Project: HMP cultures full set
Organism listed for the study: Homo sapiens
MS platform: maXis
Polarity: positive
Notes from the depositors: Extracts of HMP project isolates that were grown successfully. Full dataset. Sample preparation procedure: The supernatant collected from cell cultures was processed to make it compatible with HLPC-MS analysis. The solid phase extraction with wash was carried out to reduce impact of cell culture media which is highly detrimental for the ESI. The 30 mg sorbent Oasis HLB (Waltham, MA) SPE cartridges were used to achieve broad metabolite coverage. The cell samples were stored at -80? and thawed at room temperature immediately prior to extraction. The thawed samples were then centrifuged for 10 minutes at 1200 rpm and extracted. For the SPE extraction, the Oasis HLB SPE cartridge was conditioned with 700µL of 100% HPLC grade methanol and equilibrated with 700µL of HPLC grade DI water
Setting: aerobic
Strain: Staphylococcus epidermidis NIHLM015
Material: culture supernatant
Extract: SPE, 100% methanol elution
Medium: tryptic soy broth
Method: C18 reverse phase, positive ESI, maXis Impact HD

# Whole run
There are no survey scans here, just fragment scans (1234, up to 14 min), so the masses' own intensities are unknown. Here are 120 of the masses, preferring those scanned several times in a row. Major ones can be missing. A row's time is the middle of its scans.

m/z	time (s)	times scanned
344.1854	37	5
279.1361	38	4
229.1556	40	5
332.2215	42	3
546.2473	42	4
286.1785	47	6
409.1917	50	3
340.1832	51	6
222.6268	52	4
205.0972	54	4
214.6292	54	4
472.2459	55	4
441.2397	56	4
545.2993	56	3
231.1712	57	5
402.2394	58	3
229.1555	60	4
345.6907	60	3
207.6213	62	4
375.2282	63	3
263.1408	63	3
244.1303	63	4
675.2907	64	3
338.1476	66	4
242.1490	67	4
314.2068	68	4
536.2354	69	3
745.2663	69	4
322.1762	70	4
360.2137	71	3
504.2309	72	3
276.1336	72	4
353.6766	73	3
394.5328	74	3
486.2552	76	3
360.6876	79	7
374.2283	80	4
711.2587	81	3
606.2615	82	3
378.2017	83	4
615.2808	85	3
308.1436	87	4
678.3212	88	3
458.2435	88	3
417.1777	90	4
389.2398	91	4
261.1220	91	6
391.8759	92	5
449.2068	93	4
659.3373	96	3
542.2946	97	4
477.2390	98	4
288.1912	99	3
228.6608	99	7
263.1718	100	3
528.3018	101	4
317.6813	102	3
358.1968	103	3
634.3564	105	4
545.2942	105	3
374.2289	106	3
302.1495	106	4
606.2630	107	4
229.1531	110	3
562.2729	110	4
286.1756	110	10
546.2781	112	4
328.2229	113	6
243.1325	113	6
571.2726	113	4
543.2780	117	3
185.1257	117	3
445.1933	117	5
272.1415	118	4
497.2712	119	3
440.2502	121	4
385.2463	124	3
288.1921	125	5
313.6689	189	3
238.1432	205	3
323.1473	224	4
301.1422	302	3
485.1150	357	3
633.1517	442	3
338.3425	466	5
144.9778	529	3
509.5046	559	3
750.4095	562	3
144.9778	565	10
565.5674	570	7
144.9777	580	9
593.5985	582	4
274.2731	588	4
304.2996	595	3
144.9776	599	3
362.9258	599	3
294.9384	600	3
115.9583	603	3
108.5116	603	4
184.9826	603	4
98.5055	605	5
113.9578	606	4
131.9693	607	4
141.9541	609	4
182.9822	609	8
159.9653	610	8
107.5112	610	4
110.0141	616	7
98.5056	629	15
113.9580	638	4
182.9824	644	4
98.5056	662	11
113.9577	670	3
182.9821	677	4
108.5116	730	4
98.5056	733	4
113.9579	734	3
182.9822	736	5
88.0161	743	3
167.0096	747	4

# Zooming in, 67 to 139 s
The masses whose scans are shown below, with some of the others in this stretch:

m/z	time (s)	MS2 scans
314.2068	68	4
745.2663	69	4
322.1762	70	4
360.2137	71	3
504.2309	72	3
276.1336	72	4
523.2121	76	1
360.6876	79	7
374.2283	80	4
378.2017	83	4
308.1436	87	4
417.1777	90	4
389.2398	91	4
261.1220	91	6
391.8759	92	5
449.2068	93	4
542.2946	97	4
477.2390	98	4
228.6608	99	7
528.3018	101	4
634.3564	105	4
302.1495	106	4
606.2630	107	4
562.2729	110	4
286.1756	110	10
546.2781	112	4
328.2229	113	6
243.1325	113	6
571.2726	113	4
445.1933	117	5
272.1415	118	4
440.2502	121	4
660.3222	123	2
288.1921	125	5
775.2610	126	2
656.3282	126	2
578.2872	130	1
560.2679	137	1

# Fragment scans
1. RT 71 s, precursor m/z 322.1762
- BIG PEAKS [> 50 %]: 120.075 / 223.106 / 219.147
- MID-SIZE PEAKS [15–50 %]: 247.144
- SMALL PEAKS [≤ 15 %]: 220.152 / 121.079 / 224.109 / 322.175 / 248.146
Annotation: Likely formula C16H23N3O4 ([M+H]+, ion C16H24N3O4+). This scan alone may not settle the call. Confidence 0.91.
Peak formulas, by exact mass:
120.075 = C3H10N3O2+
219.147 = C13H19N2O+
223.106 = C11H15N2O3+
247.144 = C14H19N2O2+
322.175 = C16H24N3O4+ precursor
Ranked candidates for C16H23N3O4 [M+H]+:
Phe-Val-Gly, CC(C)C(NC(=O)C(N)Cc1ccccc1)C(=O)NCC(=O)O (0.26)
Phe-Gly-Val, CC(C)C(NC(=O)CNC(=O)C(N)Cc1ccccc1)C(=O)O (0.06)
Val-Phe-Gly, CC(C)C(N)C(=O)NC(Cc1ccccc1)C(=O)NCC(=O)O (0.04)
not listed (0.64)

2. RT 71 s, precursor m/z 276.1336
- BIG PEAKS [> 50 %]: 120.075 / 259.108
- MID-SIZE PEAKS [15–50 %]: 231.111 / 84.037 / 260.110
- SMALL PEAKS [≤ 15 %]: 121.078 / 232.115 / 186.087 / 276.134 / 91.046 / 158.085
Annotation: Best ion formula, uncertain: C14H18N3O3+. Confidence 0.54.
Peak formulas, by exact mass:
120.075 = C3H10N3O2+
186.087 = C7H12N3O3+
231.111 = C13H15N2O2+
259.108 = C14H15N2O3+
276.134 = C14H18N3O3+ precursor
Ranked candidates for C14H17N3O3 [M+H]+:
Cyclo(S-Phe-S-Gln), NC(=O)CCC1NC(=O)C(Cc2ccccc2)NC1=O (0.45)
not listed (0.55)

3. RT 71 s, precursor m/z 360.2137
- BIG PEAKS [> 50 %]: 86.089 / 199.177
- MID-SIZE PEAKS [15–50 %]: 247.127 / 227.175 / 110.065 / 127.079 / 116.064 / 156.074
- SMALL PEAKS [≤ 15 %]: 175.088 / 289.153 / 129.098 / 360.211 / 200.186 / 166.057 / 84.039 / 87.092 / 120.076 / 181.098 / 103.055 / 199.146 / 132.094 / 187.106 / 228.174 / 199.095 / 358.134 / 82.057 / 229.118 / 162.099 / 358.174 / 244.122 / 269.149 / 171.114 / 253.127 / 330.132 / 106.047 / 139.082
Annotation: Composition C16H30N3O6+; not identified further. This scan alone may not settle the call.

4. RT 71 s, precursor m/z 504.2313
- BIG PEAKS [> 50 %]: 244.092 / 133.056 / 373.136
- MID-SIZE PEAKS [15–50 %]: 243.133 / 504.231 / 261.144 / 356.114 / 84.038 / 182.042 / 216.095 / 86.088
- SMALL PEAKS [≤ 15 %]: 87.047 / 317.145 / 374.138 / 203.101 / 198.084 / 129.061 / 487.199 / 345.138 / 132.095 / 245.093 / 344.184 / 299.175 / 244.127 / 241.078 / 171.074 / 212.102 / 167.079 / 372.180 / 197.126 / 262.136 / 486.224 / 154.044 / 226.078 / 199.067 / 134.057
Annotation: Best ion formula, uncertain: C20H34N5O10+. Confidence 0.59.
Peak formulas, by exact mass:
203.101 = C8H15N2O4+
212.102 = C9H14N3O3+
241.078 = C5H13N4O7+
243.133 = C11H19N2O4+
244.092 = C9H14N3O5+
244.127 = C10H18N3O4+
261.144 = C11H21N2O5+
299.175 = C18H23N2O2+
345.138 = C13H21N4O7+
487.199 = C20H31N4O10+
504.231 = C20H34N5O10+ precursor

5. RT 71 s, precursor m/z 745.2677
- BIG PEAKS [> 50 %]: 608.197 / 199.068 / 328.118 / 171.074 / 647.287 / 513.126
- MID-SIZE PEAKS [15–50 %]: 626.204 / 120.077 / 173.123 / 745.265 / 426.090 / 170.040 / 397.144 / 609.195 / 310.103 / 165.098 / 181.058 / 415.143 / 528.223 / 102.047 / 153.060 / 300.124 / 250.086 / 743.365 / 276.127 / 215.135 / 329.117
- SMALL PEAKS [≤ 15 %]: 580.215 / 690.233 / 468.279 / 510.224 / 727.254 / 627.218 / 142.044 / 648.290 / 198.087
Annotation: Mass differences fit H2O to 727.254, H3PO4 to 647.287.

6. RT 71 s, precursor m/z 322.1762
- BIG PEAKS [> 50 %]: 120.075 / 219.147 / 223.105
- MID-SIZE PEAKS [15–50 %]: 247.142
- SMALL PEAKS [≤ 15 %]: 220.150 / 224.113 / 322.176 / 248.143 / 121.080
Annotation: Likely formula C16H23N3O4 ([M+H]+, ion C16H24N3O4+). This scan alone may not settle the call. Confidence 0.78.
Peak formulas, by exact mass:
120.075 = C3H10N3O2+
219.147 = C13H19N2O+
247.142 = C14H19N2O2+
322.176 = C16H24N3O4+ precursor
Ranked candidates for C16H23N3O4 [M+H]+:
Val-Phe-Gly, CC(C)C(N)C(=O)NC(Cc1ccccc1)C(=O)NCC(=O)O (0.27)
Phe-Val-Gly, CC(C)C(NC(=O)C(N)Cc1ccccc1)C(=O)NCC(=O)O (0.05)
not listed (0.68)

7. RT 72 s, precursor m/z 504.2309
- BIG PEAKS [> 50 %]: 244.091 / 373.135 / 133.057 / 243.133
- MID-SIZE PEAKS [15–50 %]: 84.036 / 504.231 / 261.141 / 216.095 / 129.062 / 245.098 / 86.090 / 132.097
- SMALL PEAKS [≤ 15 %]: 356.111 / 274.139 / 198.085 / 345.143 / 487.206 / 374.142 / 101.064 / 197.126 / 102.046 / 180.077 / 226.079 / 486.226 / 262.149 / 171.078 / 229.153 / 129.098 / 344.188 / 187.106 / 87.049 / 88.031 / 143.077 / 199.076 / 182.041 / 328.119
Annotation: Best ion formula, uncertain: C20H34N5O10+. Confidence 0.59.
Peak formulas, by exact mass:
180.077 = C8H10N3O2+
182.041 = C3H8N3O6+
197.126 = C8H15N5O+•
199.076 = C13H11O2+
243.133 = C11H19N2O4+
244.091 = C9H14N3O5+
245.098 = C6H17N2O8+
262.149 = C9H20N5O4+
274.139 = C11H20N3O5+
328.119 = C18H18NO5+
344.188 = C13H30NO9+
345.143 = C18H21N2O5+
373.135 = C14H21N4O8+
487.206 = C20H31N4O10+
504.231 = C20H34N5O10+ precursor

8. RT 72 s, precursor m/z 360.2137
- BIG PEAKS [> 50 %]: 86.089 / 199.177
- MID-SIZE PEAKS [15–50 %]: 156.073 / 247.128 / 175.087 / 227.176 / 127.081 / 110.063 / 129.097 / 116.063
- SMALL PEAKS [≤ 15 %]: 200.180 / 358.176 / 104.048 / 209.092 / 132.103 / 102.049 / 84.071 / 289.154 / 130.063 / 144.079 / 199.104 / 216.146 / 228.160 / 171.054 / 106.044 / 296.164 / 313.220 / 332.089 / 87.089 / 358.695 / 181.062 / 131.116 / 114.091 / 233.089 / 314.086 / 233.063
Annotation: Best ion formula, uncertain: C16H30N3O6+. This scan alone may not settle the call.

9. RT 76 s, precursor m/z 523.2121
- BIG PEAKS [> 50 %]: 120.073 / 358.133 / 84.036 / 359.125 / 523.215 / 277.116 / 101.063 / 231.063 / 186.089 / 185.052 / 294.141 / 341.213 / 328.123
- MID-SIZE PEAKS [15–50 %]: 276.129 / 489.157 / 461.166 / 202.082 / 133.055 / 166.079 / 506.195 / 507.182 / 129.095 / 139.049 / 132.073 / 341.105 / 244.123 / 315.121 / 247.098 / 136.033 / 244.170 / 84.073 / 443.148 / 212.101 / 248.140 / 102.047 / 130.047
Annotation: Likely formula C22H30N6O9 ([M+H]+, ion C22H31N6O9+). This scan alone may not settle the call. Confidence 0.85.
Peak formulas, by exact mass:
139.049 = C6H7N2O2+
202.082 = C7H12N3O4+
244.123 = C5H18N5O6+
244.170 = C16H22NO+
276.129 = C9H18N5O5+
294.141 = C9H20N5O6+
328.123 = C12H18N5O6+
341.105 = C8H17N6O9+
358.133 = C13H20N5O7+
443.148 = C16H23N6O9+
461.166 = C21H25N4O8+
507.182 = C21H27N6O9+
523.215 = C22H31N6O9+ precursor
Ranked candidates for C22H30N6O9 [M+H]+:
NC(=O)CCC(NC(=O)C(CC(=O)O)NC(=O)C(N)CC(N)=O)C(=O)NC(Cc1ccccc1)C(=O)O (in silico) (0.08)
NC(=O)CCC(NC(=O)C(CC(N)=O)NC(=O)C(N)CC(=O)O)C(=O)NC(Cc1ccccc1)C(=O)O (in silico) (0.04)
not listed (0.88)

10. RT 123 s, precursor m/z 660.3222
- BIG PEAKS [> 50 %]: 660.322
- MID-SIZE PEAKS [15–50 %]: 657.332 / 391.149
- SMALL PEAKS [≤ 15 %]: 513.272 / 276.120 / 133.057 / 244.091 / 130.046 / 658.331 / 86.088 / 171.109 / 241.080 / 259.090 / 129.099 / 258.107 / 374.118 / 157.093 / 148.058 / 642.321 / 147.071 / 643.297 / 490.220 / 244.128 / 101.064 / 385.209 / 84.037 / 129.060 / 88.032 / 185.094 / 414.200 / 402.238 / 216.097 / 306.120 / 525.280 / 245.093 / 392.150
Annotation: Likely formula C27H45N7O12 ([M+H]+, ion C27H46N7O12+). Confidence 0.95.
Peak formulas, by exact mass:
185.094 = C11H11N3+•
244.091 = C9H14N3O5+
244.128 = C10H18N3O4+
258.107 = C10H16N3O5+
374.118 = C14H20N3O9+
391.149 = C19H23N2O7+
402.238 = C22H32N3O4+
414.200 = C17H28N5O7+
660.322 = C27H46N7O12+ precursor

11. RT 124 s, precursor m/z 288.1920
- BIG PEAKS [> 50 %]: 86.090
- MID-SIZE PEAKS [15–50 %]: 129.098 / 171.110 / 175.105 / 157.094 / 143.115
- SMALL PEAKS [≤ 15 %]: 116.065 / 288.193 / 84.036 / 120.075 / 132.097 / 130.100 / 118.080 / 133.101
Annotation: Best ion formula, uncertain: C13H26N3O4+. This scan alone may not settle the call. Much of the strong signal is not assigned to this ion.

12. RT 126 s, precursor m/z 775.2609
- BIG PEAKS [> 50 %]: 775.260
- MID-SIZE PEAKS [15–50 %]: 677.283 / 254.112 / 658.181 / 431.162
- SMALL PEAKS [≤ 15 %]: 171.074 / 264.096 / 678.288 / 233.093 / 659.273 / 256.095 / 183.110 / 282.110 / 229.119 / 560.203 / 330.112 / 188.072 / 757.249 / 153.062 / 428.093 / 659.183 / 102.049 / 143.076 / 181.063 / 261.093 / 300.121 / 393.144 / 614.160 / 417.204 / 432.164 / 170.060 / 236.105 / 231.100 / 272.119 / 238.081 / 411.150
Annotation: Mass differences fit H2O to 757.249, H3PO4 to 677.283.

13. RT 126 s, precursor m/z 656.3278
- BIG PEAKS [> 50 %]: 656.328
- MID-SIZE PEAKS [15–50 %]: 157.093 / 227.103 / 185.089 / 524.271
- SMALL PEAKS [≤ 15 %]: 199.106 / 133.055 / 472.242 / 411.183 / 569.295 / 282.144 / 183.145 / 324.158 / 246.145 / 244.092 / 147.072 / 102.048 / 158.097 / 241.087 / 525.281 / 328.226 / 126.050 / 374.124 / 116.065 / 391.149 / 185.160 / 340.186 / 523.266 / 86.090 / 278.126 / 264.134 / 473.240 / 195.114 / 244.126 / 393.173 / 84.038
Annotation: Likely formula C28H45N7O11 ([M+H]+, ion C28H46N7O11+). Confidence 0.76.
Peak formulas, by exact mass:
185.089 = C6H11N5O2+•
195.114 = C10H15N2O2+
244.126 = C5H18N5O6+
264.134 = C13H18N3O3+
391.149 = C19H23N2O7+
524.271 = C24H38N5O8+
656.328 = C28H46N7O11+ precursor
Ranked candidates for C28H45N7O11 [M+H]+:
CCC(C)C(NC(=O)C(CCC(=O)O)NC(=O)C1CCCN1C(=O)C1CCCN1C(=O)C(N)CO)C(=O)NC(CC(N)=O)C(=O)O (0.17)
not listed (0.83)

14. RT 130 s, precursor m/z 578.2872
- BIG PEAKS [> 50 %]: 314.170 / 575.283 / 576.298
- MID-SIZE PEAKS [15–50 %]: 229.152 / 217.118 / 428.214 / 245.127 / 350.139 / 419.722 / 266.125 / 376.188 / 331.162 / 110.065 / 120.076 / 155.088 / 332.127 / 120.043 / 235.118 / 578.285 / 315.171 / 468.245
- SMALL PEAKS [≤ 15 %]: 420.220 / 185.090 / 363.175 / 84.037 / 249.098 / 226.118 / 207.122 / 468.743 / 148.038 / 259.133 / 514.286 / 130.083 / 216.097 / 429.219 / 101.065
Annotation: Likely formula C24H43N5O9S ([M+H]+, ion C24H44N5O9S+). Confidence 0.82.
Peak formulas, by exact mass:
120.043 = C7H6NO+
120.076 = C3H10N3O2+
148.038 = C8H6NO2+
155.088 = C9H15S+
216.097 = C8H14N3O4+
217.118 = C9H17N2O4+
226.118 = C10H16N3O3+
245.127 = C14H17N2O2+
259.133 = C16H19O3+
314.170 = C14H24N3O5+
332.127 = C13H22N3O5S+
350.139 = C13H24N3O6S+
363.175 = C15H27N2O8+
578.285 = C24H44N5O9S+ precursor
Ranked candidates for C24H43N5O9S [M+H]+:
CC(C)CC(NC(=O)C1CCCN1C(=O)C(CCS(C)=O)NC(=O)C(NC(=O)C(N)C(C)O)C(C)O)C(=O)O (in silico) (0.07)
CCC(C)C(NC(=O)C1CCCN1C(=O)C(CCS(C)=O)NC(=O)C(NC(=O)C(N)C(C)O)C(C)O)C(=O)O (in silico) (0.03)
not listed (0.90)

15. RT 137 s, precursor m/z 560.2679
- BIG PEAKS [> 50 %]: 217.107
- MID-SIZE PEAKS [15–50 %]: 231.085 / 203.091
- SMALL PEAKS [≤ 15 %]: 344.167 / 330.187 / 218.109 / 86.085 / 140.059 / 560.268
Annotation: Best ion formula, uncertain: C27H38N5O8+. This scan alone may not settle the call. Confidence 0.68.
Peak formulas, by exact mass:
344.167 = C14H24N4O6+•
560.268 = C27H38N5O8+ precursor
Ranked candidates for C27H37N5O8 [M+H]+:
CC(N)C(=O)N1CCCC1C(=O)NC(Cc1ccccc1)C(=O)N1CCCC1C(=O)NC(CCC(=O)O)C(=O)O (0.48)
not listed (0.52)

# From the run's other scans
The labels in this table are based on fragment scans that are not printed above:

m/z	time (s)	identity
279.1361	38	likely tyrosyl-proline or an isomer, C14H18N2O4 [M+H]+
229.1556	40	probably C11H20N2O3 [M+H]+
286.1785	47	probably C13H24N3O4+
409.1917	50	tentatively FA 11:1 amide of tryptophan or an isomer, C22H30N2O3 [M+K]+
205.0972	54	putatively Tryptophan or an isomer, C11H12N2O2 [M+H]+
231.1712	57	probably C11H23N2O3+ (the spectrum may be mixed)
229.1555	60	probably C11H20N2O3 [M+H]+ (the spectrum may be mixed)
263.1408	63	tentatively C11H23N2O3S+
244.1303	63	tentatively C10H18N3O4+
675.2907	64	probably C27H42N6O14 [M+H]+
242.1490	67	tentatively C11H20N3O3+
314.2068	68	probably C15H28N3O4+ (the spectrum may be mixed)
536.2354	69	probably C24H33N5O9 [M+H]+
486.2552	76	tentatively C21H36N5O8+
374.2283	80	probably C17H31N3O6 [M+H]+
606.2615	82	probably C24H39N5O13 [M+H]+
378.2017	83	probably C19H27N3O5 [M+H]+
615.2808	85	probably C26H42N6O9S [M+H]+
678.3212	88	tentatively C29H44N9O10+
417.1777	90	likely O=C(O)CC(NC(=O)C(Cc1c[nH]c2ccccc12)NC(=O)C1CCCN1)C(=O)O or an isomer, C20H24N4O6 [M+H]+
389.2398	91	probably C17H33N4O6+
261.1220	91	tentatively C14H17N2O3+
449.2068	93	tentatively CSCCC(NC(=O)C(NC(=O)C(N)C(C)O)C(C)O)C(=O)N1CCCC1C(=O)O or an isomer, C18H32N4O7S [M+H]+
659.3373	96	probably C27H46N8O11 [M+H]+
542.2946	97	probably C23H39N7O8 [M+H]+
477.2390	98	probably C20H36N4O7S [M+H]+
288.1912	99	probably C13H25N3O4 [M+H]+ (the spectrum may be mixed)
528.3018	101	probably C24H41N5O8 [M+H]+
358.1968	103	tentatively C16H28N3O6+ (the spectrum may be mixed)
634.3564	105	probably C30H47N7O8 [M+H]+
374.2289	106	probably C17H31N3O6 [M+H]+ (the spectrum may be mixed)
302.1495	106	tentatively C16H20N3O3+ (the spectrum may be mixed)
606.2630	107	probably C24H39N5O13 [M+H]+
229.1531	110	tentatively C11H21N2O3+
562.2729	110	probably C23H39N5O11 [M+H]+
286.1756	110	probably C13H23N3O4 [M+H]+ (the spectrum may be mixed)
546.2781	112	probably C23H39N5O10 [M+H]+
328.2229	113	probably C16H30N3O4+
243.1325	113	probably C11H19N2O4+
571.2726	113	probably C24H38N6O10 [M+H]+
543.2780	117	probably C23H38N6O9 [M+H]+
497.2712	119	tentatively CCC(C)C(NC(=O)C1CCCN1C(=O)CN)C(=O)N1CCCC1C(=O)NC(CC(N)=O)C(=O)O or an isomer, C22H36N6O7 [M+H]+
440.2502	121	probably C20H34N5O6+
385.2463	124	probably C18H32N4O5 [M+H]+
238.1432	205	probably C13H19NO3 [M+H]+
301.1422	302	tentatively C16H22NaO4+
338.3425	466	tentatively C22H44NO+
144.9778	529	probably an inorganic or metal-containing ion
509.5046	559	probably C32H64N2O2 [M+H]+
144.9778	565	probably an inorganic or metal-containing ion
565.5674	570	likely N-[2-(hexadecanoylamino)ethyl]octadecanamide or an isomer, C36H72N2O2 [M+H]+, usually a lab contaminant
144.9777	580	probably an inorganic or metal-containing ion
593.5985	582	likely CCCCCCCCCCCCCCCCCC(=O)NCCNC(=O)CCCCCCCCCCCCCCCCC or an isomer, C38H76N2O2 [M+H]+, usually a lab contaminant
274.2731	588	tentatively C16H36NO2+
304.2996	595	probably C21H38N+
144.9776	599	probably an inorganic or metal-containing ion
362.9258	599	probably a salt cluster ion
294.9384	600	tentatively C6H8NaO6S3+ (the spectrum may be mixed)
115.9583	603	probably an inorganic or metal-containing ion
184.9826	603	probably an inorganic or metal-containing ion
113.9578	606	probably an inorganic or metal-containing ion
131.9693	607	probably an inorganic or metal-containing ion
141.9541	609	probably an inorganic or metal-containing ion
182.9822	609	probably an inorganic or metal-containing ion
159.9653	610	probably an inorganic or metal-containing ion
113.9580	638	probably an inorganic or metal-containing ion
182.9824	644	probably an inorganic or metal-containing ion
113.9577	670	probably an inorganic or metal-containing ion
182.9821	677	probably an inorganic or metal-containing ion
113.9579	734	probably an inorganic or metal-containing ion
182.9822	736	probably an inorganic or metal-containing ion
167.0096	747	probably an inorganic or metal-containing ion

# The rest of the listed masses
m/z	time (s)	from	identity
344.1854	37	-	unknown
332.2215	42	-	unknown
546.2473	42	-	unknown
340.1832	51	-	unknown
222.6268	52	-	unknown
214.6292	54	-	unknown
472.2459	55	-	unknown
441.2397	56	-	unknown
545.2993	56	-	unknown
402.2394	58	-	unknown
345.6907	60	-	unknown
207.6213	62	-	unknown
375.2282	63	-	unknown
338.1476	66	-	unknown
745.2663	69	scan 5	unknown
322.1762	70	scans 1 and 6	probably C16H23N3O4 [M+H]+
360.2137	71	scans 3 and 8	probably C16H30N3O6+
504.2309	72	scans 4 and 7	tentatively C20H34N5O10+
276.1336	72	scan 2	tentatively C14H18N3O3+
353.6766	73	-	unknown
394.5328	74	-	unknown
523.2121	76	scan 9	probably C22H30N6O9 [M+H]+
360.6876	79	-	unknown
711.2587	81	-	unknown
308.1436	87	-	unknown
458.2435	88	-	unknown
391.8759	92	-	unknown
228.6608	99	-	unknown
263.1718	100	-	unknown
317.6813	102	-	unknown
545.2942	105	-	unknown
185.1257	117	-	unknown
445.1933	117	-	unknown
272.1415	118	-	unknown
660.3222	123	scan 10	probably C27H45N7O12 [M+H]+
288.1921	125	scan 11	tentatively C13H26N3O4+ (the spectrum may be mixed)
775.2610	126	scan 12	unknown
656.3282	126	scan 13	probably C28H45N7O11 [M+H]+
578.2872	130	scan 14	probably C24H43N5O9S [M+H]+
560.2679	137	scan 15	tentatively C27H38N5O8+
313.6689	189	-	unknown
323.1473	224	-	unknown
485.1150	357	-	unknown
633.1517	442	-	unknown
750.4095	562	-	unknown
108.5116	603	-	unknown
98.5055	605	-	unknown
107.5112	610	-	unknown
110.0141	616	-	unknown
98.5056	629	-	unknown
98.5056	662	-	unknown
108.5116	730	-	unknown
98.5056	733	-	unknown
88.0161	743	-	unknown